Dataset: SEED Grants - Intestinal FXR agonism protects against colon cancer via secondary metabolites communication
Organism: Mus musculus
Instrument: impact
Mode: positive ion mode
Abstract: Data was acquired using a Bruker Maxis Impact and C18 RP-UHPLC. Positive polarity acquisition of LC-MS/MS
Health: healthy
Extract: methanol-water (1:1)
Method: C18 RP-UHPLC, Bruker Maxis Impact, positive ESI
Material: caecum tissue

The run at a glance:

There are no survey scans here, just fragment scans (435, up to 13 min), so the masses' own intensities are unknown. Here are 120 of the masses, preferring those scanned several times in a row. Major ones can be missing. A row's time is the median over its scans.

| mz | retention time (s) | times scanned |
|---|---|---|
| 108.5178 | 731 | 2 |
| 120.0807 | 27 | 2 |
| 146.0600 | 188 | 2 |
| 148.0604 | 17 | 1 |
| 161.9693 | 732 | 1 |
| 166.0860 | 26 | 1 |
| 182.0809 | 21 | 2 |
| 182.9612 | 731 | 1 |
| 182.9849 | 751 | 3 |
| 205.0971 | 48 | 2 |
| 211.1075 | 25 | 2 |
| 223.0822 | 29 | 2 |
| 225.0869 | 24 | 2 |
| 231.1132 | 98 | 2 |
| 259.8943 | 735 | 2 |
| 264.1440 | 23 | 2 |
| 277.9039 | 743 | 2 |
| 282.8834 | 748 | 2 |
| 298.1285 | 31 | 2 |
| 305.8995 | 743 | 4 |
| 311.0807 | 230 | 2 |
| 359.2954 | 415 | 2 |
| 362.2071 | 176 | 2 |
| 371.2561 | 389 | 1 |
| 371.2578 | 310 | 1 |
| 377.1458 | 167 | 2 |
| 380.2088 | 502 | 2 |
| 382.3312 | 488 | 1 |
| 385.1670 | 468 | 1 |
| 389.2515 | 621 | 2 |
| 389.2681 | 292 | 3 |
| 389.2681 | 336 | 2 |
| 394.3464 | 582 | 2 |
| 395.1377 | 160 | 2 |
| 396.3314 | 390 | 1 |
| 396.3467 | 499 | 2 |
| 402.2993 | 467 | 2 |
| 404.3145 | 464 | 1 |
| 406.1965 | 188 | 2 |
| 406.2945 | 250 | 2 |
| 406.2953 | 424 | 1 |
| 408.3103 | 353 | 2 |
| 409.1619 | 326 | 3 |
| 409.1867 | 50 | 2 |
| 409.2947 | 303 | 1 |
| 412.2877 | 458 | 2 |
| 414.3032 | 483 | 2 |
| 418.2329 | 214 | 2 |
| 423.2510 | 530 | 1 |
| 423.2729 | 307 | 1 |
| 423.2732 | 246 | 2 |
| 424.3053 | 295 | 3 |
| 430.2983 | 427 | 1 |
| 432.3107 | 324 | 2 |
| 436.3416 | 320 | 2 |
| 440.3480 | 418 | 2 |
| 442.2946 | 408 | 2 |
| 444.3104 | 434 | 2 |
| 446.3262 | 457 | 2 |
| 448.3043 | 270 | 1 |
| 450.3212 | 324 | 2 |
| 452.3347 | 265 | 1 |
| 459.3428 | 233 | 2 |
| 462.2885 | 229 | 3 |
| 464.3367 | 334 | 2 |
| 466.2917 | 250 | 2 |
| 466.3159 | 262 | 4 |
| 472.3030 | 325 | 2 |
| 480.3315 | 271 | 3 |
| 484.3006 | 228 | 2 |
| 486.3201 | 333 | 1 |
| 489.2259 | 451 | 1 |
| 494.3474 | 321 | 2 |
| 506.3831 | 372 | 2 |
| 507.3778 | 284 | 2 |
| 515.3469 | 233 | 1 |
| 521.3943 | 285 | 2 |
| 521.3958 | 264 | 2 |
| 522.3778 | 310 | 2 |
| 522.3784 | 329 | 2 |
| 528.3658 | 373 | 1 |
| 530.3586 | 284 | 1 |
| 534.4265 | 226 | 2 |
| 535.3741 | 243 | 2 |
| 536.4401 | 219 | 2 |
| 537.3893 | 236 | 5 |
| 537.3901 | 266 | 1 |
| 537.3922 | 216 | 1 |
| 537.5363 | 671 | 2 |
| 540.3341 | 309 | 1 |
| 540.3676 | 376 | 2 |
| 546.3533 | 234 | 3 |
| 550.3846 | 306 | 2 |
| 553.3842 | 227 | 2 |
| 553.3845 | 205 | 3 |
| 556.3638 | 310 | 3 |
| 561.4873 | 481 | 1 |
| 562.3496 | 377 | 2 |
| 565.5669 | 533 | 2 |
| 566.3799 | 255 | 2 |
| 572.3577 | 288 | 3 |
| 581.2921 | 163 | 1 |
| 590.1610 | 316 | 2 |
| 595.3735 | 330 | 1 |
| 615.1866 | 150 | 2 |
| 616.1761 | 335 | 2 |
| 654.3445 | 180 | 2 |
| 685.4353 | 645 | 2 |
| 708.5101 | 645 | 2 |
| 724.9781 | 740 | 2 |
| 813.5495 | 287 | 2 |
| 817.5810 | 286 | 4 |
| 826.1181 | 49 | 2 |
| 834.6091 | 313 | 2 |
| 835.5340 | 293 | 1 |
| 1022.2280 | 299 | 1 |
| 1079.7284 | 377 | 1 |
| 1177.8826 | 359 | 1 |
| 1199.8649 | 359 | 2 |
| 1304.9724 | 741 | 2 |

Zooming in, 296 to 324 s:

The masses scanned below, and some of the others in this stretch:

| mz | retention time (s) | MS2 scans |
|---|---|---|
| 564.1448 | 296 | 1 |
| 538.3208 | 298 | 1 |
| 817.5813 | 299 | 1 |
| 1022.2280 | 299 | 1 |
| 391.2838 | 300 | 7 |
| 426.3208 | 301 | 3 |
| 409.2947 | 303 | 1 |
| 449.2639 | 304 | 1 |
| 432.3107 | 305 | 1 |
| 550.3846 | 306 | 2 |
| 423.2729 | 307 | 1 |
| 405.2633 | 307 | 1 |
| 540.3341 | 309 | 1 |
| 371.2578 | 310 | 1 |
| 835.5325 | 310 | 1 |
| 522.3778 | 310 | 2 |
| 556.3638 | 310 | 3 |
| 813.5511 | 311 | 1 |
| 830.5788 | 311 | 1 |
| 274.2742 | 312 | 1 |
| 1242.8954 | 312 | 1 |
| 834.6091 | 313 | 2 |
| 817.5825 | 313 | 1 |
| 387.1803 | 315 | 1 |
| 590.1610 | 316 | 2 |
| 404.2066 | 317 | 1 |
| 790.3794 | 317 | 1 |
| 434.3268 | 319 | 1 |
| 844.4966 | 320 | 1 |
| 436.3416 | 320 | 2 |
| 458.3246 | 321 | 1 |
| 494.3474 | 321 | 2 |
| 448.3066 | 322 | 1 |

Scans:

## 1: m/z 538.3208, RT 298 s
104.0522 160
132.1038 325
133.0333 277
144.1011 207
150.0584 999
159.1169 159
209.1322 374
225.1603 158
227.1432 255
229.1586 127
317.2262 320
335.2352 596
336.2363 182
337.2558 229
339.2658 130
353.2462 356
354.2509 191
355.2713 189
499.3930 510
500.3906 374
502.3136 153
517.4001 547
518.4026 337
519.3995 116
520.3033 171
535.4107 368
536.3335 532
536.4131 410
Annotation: By mass alone: 159.1169 C12H15+.

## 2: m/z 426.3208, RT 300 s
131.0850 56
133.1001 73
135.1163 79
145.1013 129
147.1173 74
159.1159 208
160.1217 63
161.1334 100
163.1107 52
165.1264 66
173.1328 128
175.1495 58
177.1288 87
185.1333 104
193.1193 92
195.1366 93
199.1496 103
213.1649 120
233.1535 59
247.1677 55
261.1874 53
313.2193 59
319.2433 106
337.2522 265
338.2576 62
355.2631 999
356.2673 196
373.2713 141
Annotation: Ion C24H44NO5+, likely [M+NH4]+ of C24H40O5; structure open. A better scan would help confirm this. Confidence 0.78.
Ranked candidates for C24H40O5 [M+NH4]+: 0.25 Muricholic acid, CC(CCC(=O)O)C1CCC2C3C(O)C(O)C4CC(O)CCC4(C)C3CCC12C | 0.11 1beta,3alpha,7alpha-Trihydroxy-5beta-cholan-24-oic Acid, CC(CCC(=O)O)C1CCC2C3C(O)CC4CC(O)CC(O)C4(C)C3CCC12C | 0.07 1,3,12-Trihydroxycholan-24-oic acid, CC(CCC(=O)O)C1CCC2C3CCC4CC(O)CC(O)C4(C)C3CC(O)C12C | 0.06 cholic acid, CC(CCC(=O)O)C1CCC2C3C(O)CC4CC(O)CCC4(C)C3CC(O)C12C | 0.04 avicholic acid, CC(CCC(=O)O)C1C(O)CC2C3C(O)CC4CC(O)CCC4(C)C3CCC21C | 0.47 something else

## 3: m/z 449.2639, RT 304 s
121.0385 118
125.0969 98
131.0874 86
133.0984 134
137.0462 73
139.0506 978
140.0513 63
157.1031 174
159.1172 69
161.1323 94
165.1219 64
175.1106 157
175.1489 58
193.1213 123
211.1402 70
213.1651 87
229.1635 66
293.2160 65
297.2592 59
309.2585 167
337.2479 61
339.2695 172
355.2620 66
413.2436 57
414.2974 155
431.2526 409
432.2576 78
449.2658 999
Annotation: Neutral losses: H2O to 431.2526. By mass alone: 161.1323 C12H17+, 159.1172 C12H15+, 139.0506 C6H7N2O2+.

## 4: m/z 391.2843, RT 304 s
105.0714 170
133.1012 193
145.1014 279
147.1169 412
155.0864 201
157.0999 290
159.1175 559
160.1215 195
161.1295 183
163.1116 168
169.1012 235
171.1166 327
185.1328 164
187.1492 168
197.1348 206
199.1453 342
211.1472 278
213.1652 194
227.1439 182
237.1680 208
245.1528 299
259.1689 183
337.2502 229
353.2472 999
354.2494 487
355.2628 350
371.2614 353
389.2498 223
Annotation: Comes out with scan 2, and together they fit one molecule, C24H40O5, as [M+NH4]+ there and [M+H-H2O]+ here. That would make the ion C24H39O4+.

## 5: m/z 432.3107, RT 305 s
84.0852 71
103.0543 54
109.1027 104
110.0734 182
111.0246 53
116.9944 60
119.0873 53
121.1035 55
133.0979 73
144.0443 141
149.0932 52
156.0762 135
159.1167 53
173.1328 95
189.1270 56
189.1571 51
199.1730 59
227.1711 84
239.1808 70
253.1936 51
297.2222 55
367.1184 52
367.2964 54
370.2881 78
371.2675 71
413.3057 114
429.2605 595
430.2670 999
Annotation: Best ion formula, uncertain: C26H42NO4+. Some main peaks are unassigned, so the spectrum may be mixed.

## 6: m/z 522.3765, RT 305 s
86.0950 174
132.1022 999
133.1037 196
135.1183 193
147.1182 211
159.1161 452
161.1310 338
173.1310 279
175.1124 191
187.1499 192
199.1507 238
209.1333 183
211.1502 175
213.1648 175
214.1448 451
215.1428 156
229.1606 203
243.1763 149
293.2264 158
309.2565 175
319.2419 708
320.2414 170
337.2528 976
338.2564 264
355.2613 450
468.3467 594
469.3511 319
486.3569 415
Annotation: Neutral losses: 2 H2O to 486.3569, 3 H2O to 468.3467. Composition C30H52NO6+; not identified further. A better scan would help confirm this.

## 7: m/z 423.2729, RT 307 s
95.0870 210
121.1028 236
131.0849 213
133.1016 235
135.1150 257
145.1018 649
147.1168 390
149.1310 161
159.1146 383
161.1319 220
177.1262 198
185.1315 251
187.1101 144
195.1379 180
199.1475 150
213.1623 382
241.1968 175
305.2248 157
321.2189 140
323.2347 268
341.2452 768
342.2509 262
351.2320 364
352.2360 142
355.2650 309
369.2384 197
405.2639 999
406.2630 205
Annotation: Neutral losses: H2O to 405.2639. Composition C24H39O6+; not identified further. A better scan would help confirm this.

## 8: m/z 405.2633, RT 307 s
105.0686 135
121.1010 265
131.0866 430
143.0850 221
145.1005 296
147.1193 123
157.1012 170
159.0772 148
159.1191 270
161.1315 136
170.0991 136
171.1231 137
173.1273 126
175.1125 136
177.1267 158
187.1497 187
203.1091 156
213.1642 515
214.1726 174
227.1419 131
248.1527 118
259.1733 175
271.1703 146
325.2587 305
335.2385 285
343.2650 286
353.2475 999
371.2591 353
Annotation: Composition C24H37O5+; not identified further.

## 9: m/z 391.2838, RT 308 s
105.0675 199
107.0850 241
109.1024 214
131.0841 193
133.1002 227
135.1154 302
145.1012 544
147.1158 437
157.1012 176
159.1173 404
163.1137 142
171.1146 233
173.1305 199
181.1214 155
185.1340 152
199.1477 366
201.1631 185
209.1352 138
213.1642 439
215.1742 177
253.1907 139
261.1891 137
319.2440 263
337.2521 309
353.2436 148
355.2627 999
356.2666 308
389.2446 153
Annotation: Elutes with scan 2, and together they fit one molecule, C24H40O5, as [M+NH4]+ there and [M+H-H2O]+ here. So this ion is probably C24H39O4+.
Ranked candidates: 0.16 CC(CCC(=O)O)C1CCC2C3CC(=O)C4CC(O)CCC4(C)C3CCC12C as [M+H]+ | 0.06 3beta,7beta-Dihydroxychol-5-en-24-oic Acid, CC(CCC(=O)O)C1CCC2C3C(O)C=C4CC(O)CCC4(C)C3CCC12C as [M+H]+ | 0.04 Muricholic acid, CC(CCC(=O)O)C1CCC2C3C(O)C(O)C4CC(O)CCC4(C)C3CCC12C as [M+H-H2O]+ | 0.04 12alpha-hydroxy-3-oxo-5beta-cholan-24-oate, CC(CCC(=O)O)C1CCC2C3CCC4CC(=O)CCC4(C)C3CC(O)C12C as [M+H]+ | 0.70 something else

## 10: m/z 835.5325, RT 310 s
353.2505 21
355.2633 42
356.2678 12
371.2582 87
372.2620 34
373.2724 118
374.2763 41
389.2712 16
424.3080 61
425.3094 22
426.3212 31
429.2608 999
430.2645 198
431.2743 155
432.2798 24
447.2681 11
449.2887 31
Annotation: Best ion formula, uncertain: C48H76NaO10+. Confidence 0.85. Class: Steroids and steroid derivatives.

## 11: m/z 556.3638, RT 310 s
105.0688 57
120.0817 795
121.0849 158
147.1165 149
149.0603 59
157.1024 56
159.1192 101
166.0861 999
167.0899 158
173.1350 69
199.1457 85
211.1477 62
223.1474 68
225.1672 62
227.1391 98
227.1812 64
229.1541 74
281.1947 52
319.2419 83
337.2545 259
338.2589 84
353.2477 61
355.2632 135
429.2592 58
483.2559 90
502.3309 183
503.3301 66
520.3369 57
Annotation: [M+H]+ of C33H49NO6; a weak lead is Phe-CA, CC(CCC(=O)NC(Cc1ccccc1)C(=O)O)C1CCC2C3C(O)CC4CC(O)CCC4(C)C3CC(O)C12C or something close to it. A better scan would help confirm this. Confidence 0.54.

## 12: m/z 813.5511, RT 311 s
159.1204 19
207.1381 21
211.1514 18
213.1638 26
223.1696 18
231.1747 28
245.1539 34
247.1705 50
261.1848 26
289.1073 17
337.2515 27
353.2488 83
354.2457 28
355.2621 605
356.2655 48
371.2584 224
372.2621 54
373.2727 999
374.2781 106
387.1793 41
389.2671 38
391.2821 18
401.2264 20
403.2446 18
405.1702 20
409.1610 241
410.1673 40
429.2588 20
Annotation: Ion C48H77O10+, likely [2M+H]+ of C24H38O5; structure open. This ion alone may not settle the call. Confidence 0.82.

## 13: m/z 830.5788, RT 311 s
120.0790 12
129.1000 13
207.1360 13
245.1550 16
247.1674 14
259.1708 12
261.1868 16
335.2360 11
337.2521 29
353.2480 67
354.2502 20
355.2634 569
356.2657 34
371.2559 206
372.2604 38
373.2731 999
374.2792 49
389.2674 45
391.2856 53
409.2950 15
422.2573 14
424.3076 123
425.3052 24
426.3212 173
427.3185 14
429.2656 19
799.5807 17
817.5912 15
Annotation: Elutes with scan 12, and the two masses fit one molecule, C24H38O5, as [2M+H]+ there and [2M+NH4]+ here. That would make the ion C48H80NO10+.

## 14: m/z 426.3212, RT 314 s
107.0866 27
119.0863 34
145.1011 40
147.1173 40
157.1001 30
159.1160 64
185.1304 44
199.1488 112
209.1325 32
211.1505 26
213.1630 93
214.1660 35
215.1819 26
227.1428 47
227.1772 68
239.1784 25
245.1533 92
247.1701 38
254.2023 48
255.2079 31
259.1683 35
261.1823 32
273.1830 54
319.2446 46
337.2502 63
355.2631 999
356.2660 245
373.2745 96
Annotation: [M+NH4]+ of C24H40O5; a weak lead is cholic acid, CC(CCC(=O)O)C1CCC2C3C(O)CC4CC(O)CCC4(C)C3CC(O)C12C or something close to it. A better scan would help confirm this. Confidence 0.65.
Ranked candidates for C24H40O5 [M+NH4]+: 0.09 Muricholic acid, CC(CCC(=O)O)C1CCC2C3C(O)C(O)C4CC(O)CCC4(C)C3CCC12C | 0.09 cholic acid, CC(CCC(=O)O)C1CCC2C3C(O)CC4CC(O)CCC4(C)C3CC(O)C12C | 0.03 CC(C(=O)O)C(C)C1CCC2C3C(O)CC4CC(O)CCC4(C)C3CC(O)C12C | 0.79 something else

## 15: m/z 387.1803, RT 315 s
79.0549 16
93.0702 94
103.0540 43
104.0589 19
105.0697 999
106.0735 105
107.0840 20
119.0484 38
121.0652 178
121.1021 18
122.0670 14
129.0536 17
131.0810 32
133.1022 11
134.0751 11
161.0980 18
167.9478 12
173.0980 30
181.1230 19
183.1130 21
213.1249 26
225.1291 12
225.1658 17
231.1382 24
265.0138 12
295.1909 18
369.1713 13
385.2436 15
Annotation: Ion C22H27O6+, likely [M+H]+ of C22H26O6; structure open. Confidence 0.90.
Ranked candidates for C22H26O6 [M+H]+: 0.51 Cc1ccc(C2OC3COC(c4ccc(C)cc4)OC3C(C(O)CO)O2)cc1 | 0.05 Cc1ccc(C2OCC(C3OC(c4ccc(C)cc4)OC3C(O)CO)O2)cc1 | 0.04 Cc1ccc(C2OCC(C(O)C(O)C3COC(c4ccc(C)cc4)O3)O2)cc1 | 0.40 something else

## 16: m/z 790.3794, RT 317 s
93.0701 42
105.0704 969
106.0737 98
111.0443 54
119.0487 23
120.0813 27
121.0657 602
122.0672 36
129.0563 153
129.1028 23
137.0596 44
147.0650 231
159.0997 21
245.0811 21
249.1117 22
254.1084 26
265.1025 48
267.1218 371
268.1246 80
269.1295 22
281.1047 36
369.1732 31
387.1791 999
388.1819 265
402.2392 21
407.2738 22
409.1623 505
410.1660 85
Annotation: Elutes with scan 15, and the two masses fit one molecule, C22H26O6, as [M+H]+ there and [2M+NH4]+ here. The ion is then C44H56NO12+.

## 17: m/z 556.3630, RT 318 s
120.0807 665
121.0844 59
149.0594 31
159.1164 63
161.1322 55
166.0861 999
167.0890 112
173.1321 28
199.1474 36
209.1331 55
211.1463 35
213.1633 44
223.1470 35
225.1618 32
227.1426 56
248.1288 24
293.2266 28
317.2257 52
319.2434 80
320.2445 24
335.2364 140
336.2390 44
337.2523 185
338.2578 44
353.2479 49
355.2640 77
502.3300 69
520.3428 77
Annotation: Likely Phe-CA, CC(CCC(=O)NC(Cc1ccccc1)C(=O)O)C1CCC2C3C(O)CC4CC(O)CCC4(C)C3CC(O)C12C (C33H49NO6, [M+H]+). Confidence 0.77.
Ranked candidates for C33H49NO6 [M+H]+: 0.77 Phe-CA, CC(CCC(=O)NC(Cc1ccccc1)C(=O)O)C1CCC2C3C(O)CC4CC(O)CCC4(C)C3CC(O)C12C | 0.23 something else

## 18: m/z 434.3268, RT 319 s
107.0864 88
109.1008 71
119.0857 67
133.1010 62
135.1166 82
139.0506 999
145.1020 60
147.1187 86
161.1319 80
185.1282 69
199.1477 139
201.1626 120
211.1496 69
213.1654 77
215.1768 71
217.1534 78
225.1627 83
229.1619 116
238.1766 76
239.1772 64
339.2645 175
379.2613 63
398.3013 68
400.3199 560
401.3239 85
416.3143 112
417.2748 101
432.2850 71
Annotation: By mass alone: 161.1319 C12H17+, 139.0506 C6H7N2O2+, 135.1166 C10H15+, 119.0857 C9H11+, 109.1008 C8H13+.

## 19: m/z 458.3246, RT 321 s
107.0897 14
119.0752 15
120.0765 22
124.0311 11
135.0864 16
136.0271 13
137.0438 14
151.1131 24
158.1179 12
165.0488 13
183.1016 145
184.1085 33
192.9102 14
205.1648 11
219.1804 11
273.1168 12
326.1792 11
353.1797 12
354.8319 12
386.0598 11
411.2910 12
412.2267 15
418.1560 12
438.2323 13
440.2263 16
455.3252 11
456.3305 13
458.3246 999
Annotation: Best ion formula, uncertain: C26H45NNaO4+. This ion alone may not settle the call. Confidence 0.89.

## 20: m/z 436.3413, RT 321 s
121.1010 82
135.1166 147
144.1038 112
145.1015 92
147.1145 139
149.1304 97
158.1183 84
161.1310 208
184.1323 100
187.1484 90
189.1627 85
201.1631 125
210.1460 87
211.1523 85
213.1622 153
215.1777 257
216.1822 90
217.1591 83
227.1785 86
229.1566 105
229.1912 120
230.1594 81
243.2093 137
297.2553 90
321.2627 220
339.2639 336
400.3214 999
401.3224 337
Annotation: Neutral losses: 2 H2O to 400.3214. Best ion formula, uncertain: C26H46NO4+. A better scan would help confirm this.

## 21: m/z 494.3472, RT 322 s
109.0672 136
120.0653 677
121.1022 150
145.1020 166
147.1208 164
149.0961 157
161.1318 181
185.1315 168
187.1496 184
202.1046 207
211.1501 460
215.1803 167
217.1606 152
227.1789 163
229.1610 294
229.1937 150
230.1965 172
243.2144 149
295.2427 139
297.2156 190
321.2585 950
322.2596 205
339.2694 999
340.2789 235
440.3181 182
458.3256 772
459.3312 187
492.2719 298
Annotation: Neutral losses: 2 H2O to 458.3256. Best ion formula, uncertain: C28H48NO6+. A better scan would help confirm this.

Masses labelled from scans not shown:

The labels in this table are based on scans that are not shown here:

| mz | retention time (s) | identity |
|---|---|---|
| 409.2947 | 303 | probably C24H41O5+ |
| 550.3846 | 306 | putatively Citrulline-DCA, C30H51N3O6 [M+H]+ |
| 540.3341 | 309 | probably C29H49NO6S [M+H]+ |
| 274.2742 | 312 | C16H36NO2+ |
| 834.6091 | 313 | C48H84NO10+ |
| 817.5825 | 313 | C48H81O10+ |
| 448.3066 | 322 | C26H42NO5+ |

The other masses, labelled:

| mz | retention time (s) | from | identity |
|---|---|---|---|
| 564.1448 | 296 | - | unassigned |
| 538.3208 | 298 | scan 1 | unassigned |
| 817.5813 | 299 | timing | probably [2M+H]+ of the molecule that gives 426.3208 (tentatively cholic acid or an isomer) |
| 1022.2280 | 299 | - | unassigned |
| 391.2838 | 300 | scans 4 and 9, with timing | probably [M+H-H2O]+ of the molecule that gives 426.3208 (tentatively cholic acid or an isomer) |
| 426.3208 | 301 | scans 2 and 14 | tentatively cholic acid or an isomer, C24H40O5 [M+NH4]+ |
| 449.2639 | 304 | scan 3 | unassigned |
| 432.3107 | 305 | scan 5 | tentatively C26H42NO4+ (the spectrum may be mixed) |
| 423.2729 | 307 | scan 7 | probably C24H39O6+ |
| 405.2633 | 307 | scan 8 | probably C24H37O5+ |
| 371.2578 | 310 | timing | probably [M+H-2H2O]+ of the molecule that gives 813.5511 (C24H38O5) |
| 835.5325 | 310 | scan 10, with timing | probably [2M+Na]+ of the molecule that gives 813.5511 (C24H38O5) |
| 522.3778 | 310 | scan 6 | probably C30H52NO6+ |
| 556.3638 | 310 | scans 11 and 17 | likely Phe-CA, C33H49NO6 [M+H]+ |
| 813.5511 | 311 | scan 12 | probably C24H38O5 [2M+H]+ |
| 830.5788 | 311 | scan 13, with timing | probably [2M+NH4]+ of the molecule that gives 813.5511 (C24H38O5) |
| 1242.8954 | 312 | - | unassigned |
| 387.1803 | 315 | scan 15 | probably C22H26O6 [M+H]+ |
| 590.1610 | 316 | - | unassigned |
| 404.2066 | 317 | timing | probably [M+NH4]+ of the molecule that gives 387.1803 (C22H26O6) |
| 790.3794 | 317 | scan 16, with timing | probably [2M+NH4]+ of the molecule that gives 387.1803 (C22H26O6) |
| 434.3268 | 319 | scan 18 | unassigned |
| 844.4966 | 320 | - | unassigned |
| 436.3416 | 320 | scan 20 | tentatively C26H46NO4+ |
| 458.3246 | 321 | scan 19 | tentatively C26H45NNaO4+ |
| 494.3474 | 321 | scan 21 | tentatively C28H48NO6+ |

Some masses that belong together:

- At 301 s, 3 masses probably come from one molecule, tentatively cholic acid or an isomer (C24H40O5): 426.3208 [M+NH4]+, 391.2838 [M+H-H2O]+ and 817.5813 [2M+H]+.
- At 311 s, 4 masses probably come from one molecule, C24H38O5: 813.5511 [2M+H]+, 371.2578 [M+H-2H2O]+, 835.5325 [2M+Na]+ and 830.5788 [2M+NH4]+.
- At 315 s, 3 masses probably come from one molecule, C22H26O6: 387.1803 [M+H]+, 404.2066 [M+NH4]+ and 790.3794 [2M+NH4]+.